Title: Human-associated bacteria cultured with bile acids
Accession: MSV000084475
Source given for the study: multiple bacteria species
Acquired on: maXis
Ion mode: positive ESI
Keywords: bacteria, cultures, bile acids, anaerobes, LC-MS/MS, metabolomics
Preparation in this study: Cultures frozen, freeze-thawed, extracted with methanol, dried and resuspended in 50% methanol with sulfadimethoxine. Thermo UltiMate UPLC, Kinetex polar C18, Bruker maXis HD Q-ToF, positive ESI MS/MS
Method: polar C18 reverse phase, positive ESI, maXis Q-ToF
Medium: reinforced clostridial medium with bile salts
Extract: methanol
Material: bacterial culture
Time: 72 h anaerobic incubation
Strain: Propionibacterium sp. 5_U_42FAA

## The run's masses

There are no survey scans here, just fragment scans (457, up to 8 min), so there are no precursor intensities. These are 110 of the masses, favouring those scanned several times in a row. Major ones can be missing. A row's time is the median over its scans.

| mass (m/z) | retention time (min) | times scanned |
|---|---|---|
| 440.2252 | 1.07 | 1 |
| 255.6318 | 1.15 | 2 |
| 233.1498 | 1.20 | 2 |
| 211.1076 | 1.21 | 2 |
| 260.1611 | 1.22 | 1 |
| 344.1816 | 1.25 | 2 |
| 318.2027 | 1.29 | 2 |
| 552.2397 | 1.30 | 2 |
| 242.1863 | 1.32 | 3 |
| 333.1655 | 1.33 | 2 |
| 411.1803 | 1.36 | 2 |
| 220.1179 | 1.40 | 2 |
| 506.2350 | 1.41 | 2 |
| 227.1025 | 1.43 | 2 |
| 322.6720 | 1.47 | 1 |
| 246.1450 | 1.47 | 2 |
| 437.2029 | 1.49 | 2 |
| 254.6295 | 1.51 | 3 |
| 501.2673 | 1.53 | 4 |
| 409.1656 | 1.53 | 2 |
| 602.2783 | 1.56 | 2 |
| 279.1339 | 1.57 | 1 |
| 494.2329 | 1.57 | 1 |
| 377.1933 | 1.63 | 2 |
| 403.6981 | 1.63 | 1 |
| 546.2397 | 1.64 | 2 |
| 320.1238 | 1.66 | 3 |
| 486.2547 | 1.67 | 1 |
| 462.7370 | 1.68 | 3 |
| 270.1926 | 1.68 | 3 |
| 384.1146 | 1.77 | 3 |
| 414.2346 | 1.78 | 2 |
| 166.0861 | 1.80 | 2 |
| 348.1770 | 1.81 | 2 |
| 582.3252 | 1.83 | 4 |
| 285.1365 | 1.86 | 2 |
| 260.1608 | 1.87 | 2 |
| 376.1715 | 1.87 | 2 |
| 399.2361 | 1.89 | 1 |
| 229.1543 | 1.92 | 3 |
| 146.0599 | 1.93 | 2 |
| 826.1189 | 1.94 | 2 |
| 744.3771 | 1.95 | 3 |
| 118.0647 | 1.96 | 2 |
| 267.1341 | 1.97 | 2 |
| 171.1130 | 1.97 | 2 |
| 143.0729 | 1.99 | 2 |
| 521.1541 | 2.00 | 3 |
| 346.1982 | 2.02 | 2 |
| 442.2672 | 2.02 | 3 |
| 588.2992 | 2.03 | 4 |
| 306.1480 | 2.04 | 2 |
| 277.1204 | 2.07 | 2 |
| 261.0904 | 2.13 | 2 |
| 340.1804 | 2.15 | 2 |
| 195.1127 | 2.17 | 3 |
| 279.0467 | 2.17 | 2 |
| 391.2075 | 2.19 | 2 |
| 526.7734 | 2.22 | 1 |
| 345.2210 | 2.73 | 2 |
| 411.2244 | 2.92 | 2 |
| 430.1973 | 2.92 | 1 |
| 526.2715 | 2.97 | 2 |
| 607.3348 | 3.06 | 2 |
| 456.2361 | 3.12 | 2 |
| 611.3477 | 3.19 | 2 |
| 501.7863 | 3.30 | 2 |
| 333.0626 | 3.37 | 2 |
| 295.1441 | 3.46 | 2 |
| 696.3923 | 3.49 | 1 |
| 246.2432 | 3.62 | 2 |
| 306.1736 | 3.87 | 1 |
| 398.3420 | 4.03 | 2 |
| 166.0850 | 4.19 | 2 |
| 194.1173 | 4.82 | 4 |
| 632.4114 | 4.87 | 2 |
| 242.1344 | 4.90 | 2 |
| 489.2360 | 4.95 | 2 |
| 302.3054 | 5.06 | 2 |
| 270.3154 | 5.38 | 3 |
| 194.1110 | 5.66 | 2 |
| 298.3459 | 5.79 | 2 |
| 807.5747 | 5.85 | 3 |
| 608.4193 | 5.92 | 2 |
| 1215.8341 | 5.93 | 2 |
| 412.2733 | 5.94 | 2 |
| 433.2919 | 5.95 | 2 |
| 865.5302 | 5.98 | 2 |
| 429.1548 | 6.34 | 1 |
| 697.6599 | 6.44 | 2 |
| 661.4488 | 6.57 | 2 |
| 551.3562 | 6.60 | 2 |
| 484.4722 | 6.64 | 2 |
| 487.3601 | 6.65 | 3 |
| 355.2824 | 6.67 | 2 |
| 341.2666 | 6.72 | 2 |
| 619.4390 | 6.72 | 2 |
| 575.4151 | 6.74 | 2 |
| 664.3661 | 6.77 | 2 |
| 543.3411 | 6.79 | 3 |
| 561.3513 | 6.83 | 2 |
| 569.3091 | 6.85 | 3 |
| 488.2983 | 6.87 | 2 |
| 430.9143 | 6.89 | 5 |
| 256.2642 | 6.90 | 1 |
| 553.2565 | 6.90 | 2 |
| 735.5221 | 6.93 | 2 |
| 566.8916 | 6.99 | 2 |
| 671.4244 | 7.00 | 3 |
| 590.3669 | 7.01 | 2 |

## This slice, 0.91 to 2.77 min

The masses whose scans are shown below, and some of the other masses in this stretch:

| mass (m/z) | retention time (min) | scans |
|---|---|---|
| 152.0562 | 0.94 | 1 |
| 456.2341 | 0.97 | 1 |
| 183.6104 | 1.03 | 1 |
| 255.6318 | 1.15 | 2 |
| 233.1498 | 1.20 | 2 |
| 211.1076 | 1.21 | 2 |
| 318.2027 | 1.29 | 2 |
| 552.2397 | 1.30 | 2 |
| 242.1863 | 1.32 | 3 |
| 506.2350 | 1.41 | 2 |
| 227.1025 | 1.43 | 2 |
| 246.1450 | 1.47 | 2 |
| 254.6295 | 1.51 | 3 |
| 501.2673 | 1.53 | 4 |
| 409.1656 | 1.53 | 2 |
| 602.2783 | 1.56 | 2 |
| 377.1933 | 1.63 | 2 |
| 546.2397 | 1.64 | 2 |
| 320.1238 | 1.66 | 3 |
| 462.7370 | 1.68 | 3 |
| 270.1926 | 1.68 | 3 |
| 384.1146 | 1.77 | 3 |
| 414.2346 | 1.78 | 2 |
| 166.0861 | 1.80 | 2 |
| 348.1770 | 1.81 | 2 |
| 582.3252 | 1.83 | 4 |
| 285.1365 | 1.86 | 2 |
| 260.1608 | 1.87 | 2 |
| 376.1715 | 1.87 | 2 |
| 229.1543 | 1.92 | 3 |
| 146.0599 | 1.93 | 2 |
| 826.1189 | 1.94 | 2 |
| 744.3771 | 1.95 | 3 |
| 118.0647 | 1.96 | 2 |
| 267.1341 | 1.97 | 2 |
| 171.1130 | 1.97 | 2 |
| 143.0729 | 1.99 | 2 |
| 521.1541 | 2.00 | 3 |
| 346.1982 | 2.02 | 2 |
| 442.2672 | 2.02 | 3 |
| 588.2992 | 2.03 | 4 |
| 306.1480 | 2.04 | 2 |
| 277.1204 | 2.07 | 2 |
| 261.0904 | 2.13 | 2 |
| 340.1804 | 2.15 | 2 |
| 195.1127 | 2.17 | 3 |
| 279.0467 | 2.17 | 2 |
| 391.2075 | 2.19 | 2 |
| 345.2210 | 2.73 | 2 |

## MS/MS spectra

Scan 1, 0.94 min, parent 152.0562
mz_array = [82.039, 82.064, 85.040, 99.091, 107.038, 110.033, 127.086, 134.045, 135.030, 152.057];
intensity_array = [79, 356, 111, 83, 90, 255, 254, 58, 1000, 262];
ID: Composition C5H6N5O+; not identified further. A better scan would help confirm this.
Peak assignments:
82.039: C3H4N3+ (C2H2N2O lost)
85.040: C3H5N2O+ (C2HN3 lost)
134.045: C5H4N5+ (H2O lost)
135.030: C5H3N4O+ (NH3 lost)
152.057: C5H6N5O+ precursor

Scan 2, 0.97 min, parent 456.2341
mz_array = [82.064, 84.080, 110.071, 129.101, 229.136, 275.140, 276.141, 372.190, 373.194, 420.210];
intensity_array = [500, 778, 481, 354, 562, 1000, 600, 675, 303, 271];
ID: Tentative composition C21H34N3O8+.
Peak assignments:
82.064: C5H8N+
84.080: C5H10N+
110.071: C5H8N3+
275.140: C15H19N2O3+
372.190: C20H26N3O4+
420.210: C21H30N3O6+ (2 H2O lost)

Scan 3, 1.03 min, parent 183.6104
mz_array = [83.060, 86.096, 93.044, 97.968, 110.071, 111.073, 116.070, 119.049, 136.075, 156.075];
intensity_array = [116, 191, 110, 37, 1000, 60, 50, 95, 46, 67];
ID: Unassigned.

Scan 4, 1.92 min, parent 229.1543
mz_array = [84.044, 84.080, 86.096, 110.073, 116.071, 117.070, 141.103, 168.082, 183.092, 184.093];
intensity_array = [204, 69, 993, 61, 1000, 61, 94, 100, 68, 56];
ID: C11H21N2O3+; most likely C11H20N2O3 as [M+H]+. No structure assigned.
Possible structures for C11H20N2O3 [M+H]+ (probability):
14% Leucylproline, CC(C)CC(N)C(=O)N1CCCC1C(=O)O
13% H-Ile-Pro-OH, CCC(C)C(N)C(=O)N1CCCC1C(=O)O
73% something else
Peak assignments:
84.044: C4H6NO+
84.080: C5H10N+
86.096: C5H12N+
116.071: C5H10NO2+
117.070: C9H9+

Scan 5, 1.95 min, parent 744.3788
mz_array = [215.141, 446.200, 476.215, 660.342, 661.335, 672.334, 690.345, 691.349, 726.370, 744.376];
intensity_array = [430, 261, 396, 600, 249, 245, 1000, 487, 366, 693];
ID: Neutral losses: 3 H2O to 690.345.

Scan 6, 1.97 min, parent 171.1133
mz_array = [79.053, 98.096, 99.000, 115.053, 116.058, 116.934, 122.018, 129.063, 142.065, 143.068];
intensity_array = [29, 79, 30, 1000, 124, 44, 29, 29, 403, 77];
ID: Tentative composition C8H15N2O2+. Much of the strong signal is not assigned to this ion.

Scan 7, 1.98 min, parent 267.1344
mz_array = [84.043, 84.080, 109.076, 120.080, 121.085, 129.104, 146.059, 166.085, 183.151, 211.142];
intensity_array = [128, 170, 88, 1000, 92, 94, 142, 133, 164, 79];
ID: Tentative composition C13H19N2O4+.
Peak assignments:
84.043: C4H6NO+
84.080: C5H10N+
109.076: C6H9N2+
120.080: C8H10N+
146.059: C9H8NO+

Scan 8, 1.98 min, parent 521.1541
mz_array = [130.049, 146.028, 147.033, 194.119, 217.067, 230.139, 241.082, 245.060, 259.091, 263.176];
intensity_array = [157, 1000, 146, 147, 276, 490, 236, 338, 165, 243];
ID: Tentative composition C19H29N4O11S+.
Peak assignments:
130.049: C5H8NO3+
230.139: C11H20NO4+
241.082: C10H13N2O5+
259.091: C10H15N2O6+
263.176: C15H23N2O2+

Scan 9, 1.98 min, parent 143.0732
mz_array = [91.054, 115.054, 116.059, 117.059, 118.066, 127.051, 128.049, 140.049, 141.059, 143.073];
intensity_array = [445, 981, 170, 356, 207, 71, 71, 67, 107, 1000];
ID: Small ions: 128.049 C9H6N+, 115.054 C9H7+.

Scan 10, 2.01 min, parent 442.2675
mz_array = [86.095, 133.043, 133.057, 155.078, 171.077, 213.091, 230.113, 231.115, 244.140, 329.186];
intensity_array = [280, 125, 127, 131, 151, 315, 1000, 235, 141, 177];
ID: Tentative composition C20H36N5O6+. A better scan would help confirm this.
Peak assignments:
86.095: C5H12N+
171.077: C7H11N2O3+
213.091: C14H13O2+
230.113: C9H16N3O4+
244.140: C9H18N5O3+
329.186: C19H25N2O3+

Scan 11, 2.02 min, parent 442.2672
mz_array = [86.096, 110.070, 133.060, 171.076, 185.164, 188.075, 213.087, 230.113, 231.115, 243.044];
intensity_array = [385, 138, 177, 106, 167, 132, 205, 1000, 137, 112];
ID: C20H36N5O6+; most likely C20H35N5O6 as [M+H]+. No structure assigned. A better scan would help confirm this.
Possible structures for C20H35N5O6 [M+H]+ (probability):
7% CC(C)CC(N)C(=O)NC(C(=O)N1CCCC1C(=O)NC(CC(N)=O)C(=O)O)C(C)C (in silico)
5% CCC(C)C(N)C(=O)NC(C(=O)N1CCCC1C(=O)NC(CC(N)=O)C(=O)O)C(C)C (in silico)
88% something else
Peak assignments:
86.096: C5H12N+
110.070: C5H8N3+
133.060: C4H9N2O3+
171.076: C7H11N2O3+
185.164: C10H21N2O+
213.087: C9H13N2O4+
230.113: C9H16N3O4+

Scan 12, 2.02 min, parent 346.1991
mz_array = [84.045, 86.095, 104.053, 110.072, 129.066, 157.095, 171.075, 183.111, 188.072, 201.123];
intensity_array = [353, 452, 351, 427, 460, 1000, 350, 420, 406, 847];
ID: C15H28N3O6+; most likely C15H27N3O6 as [M+H]+. No structure assigned.

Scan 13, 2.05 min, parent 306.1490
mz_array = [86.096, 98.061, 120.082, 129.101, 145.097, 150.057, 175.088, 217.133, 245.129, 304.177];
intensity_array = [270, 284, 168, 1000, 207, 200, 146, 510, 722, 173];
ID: Tentative composition C12H24N3O4S+. A better scan would help confirm this.

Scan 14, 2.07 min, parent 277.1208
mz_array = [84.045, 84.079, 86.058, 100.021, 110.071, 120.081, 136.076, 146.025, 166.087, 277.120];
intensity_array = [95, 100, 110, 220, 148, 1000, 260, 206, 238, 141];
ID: Small ions: 110.071 C5H8N3+, 84.045 C4H6NO+.

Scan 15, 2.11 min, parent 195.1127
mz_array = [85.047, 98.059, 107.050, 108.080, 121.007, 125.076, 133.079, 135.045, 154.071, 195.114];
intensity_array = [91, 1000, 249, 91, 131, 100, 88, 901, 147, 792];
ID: Possibly a dimer of the ion at 98.059. Ranked ion formulas (unconfirmed): C10H15N2O2+ 0.69. If right, neutral C10H14N2O2, [M+H]+. If C10H15N2O2+: fragments: 135.045 C8H7O2+, 108.080 C7H10N+, 98.059 C5H8NO+.

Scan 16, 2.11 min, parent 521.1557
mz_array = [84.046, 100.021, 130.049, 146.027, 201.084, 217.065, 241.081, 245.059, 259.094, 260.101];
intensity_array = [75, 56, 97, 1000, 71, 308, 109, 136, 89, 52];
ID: Ranked ion formulas (unconfirmed): C22H30N2NaO9S+ 0.09. Small ions: 130.049 C5H8NO3+.

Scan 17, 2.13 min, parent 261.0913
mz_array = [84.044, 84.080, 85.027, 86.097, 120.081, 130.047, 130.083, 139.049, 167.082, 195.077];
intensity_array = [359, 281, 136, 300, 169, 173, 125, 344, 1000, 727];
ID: Tentative composition C10H17N2O4S+. A better scan would help confirm this.
Peak assignments:
84.044: C4H6NO+
84.080: C5H10N+
86.097: C5H12N+
120.081: C8H10N+
139.049: C6H7N2O2+
195.077: C9H11N2O3+

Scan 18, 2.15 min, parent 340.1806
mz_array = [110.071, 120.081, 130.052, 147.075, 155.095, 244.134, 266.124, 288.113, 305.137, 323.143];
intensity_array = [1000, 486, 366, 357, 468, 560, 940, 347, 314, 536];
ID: Small ions: 120.081 C8H10N+, 110.071 C5H8N3+. Often a marker: 120.081 (phenylalanine immonium), 110.071 (histidine immonium); isomers are possible.

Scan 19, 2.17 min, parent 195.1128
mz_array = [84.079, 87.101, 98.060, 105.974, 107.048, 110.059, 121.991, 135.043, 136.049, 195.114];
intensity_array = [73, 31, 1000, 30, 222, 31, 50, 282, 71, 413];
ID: Composition C10H15N2O2+; not identified further. A better scan would help confirm this.
Peak assignments:
98.060: C5H8NO+ (C5H7NO lost)
107.048: C7H7O+ (C3H8N2O lost)
135.043: C8H7O2+ (C2H8N2 lost)
195.114: C10H15N2O2+ precursor

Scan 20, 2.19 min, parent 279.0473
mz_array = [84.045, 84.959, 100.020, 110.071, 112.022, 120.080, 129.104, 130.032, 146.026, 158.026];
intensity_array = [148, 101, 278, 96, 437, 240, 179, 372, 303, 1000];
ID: Ranked ion formulas (unconfirmed): C9H15N2O4S2+ 0.20.

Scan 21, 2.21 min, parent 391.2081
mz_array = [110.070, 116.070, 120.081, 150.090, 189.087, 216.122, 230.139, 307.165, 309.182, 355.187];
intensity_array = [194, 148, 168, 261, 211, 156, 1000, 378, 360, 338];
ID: C17H31N2O8+; most likely C17H30N2O8 as [M+H]+. No structure assigned. A better scan would help confirm this.
Possible structures for C17H30N2O8 [M+H]+ (probability):
16% CC(C)CC(NCC(=O)C(O)C(O)C(O)CO)C(=O)N1CCCC1C(=O)O (in silico)
84% something else
Peak assignments:
116.070: C5H10NO2+
120.081: C8H10N+
150.090: C9H12NO+
189.087: C7H13N2O4+
216.122: C10H18NO4+
230.139: C11H20NO4+
307.165: C16H23N2O4+
355.187: C17H27N2O6+ (2 H2O lost)

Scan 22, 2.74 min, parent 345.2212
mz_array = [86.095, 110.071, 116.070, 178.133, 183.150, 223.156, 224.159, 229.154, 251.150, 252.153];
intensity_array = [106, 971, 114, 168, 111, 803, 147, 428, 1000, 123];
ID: Reads as magnesium adduct ion (MgC13H34N2O5Na+).

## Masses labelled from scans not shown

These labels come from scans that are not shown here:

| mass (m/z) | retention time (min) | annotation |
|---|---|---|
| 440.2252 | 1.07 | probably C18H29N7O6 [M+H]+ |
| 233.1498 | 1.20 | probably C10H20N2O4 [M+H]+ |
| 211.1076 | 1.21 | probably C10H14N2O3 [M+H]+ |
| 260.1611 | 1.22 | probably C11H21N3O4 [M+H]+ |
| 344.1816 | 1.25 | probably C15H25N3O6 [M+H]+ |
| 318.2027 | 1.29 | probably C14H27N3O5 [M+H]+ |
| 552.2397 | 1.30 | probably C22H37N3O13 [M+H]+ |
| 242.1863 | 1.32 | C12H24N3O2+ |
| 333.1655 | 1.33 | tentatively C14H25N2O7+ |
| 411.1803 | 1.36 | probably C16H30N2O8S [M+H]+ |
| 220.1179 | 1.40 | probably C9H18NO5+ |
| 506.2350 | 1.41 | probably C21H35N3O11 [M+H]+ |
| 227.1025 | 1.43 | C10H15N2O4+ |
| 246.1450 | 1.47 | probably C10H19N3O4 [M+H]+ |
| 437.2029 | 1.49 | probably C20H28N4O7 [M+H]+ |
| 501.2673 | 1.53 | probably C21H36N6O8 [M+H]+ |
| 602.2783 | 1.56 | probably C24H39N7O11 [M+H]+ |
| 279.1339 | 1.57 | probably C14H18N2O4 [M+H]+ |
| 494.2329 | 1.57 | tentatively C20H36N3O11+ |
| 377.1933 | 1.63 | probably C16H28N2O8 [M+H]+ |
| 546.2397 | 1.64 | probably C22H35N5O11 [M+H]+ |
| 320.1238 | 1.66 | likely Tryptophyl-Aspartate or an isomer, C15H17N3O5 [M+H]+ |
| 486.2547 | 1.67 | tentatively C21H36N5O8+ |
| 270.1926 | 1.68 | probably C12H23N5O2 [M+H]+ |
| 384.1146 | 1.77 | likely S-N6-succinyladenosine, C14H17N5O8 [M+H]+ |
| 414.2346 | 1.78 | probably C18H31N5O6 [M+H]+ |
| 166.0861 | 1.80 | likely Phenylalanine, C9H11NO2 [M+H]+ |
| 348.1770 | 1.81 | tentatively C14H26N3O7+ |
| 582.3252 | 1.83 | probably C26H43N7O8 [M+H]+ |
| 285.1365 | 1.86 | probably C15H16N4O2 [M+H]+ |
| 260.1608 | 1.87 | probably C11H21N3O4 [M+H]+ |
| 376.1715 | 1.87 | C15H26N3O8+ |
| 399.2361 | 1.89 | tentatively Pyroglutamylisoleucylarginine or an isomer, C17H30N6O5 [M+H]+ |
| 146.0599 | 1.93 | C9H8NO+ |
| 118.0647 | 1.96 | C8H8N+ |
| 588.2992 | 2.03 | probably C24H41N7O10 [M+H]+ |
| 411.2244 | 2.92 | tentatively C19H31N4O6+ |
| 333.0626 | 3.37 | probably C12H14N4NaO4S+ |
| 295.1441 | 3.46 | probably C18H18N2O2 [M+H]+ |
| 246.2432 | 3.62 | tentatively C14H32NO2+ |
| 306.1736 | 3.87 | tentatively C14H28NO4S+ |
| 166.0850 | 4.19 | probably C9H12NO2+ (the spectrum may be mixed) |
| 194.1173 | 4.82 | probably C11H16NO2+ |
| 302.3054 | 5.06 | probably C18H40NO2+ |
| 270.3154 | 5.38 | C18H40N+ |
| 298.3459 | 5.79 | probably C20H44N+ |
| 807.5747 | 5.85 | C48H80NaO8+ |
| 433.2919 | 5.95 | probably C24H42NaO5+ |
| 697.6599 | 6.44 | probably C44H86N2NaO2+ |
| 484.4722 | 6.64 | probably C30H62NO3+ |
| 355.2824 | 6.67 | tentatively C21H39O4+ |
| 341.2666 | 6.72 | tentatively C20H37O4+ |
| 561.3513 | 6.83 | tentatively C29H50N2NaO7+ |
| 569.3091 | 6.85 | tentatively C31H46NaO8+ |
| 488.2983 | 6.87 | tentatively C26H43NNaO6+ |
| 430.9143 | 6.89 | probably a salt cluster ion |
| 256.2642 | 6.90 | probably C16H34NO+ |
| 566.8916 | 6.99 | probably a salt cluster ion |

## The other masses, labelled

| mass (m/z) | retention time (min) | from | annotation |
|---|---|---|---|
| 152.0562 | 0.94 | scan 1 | probably C5H6N5O+ |
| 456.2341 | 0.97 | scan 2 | tentatively C21H34N3O8+ |
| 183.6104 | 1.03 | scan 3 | unlabelled |
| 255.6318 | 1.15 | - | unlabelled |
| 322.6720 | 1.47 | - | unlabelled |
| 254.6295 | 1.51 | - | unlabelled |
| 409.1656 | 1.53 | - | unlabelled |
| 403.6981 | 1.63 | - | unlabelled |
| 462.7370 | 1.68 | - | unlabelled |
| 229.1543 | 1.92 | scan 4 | probably C11H20N2O3 [M+H]+ |
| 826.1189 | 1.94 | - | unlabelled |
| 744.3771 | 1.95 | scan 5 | unlabelled |
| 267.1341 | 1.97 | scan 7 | tentatively C13H19N2O4+ |
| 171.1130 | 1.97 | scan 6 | tentatively C8H15N2O2+ (the spectrum may be mixed) |
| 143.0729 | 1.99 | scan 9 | unlabelled |
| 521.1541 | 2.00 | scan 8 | tentatively C19H29N4O11S+ |
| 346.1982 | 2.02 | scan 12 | probably C15H27N3O6 [M+H]+ |
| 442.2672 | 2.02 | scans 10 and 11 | probably C20H35N5O6 [M+H]+ |
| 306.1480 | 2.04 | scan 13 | tentatively C12H24N3O4S+ |
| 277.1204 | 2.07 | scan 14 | unlabelled |
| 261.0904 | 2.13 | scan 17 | tentatively C10H17N2O4S+ |
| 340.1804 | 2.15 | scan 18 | unlabelled |
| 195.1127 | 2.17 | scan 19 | probably C10H15N2O2+ |
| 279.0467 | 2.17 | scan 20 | unlabelled |
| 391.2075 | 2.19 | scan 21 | probably C17H30N2O8 [M+H]+ |
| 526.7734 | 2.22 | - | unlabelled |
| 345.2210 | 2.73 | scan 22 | probably a magnesium adduct ion |
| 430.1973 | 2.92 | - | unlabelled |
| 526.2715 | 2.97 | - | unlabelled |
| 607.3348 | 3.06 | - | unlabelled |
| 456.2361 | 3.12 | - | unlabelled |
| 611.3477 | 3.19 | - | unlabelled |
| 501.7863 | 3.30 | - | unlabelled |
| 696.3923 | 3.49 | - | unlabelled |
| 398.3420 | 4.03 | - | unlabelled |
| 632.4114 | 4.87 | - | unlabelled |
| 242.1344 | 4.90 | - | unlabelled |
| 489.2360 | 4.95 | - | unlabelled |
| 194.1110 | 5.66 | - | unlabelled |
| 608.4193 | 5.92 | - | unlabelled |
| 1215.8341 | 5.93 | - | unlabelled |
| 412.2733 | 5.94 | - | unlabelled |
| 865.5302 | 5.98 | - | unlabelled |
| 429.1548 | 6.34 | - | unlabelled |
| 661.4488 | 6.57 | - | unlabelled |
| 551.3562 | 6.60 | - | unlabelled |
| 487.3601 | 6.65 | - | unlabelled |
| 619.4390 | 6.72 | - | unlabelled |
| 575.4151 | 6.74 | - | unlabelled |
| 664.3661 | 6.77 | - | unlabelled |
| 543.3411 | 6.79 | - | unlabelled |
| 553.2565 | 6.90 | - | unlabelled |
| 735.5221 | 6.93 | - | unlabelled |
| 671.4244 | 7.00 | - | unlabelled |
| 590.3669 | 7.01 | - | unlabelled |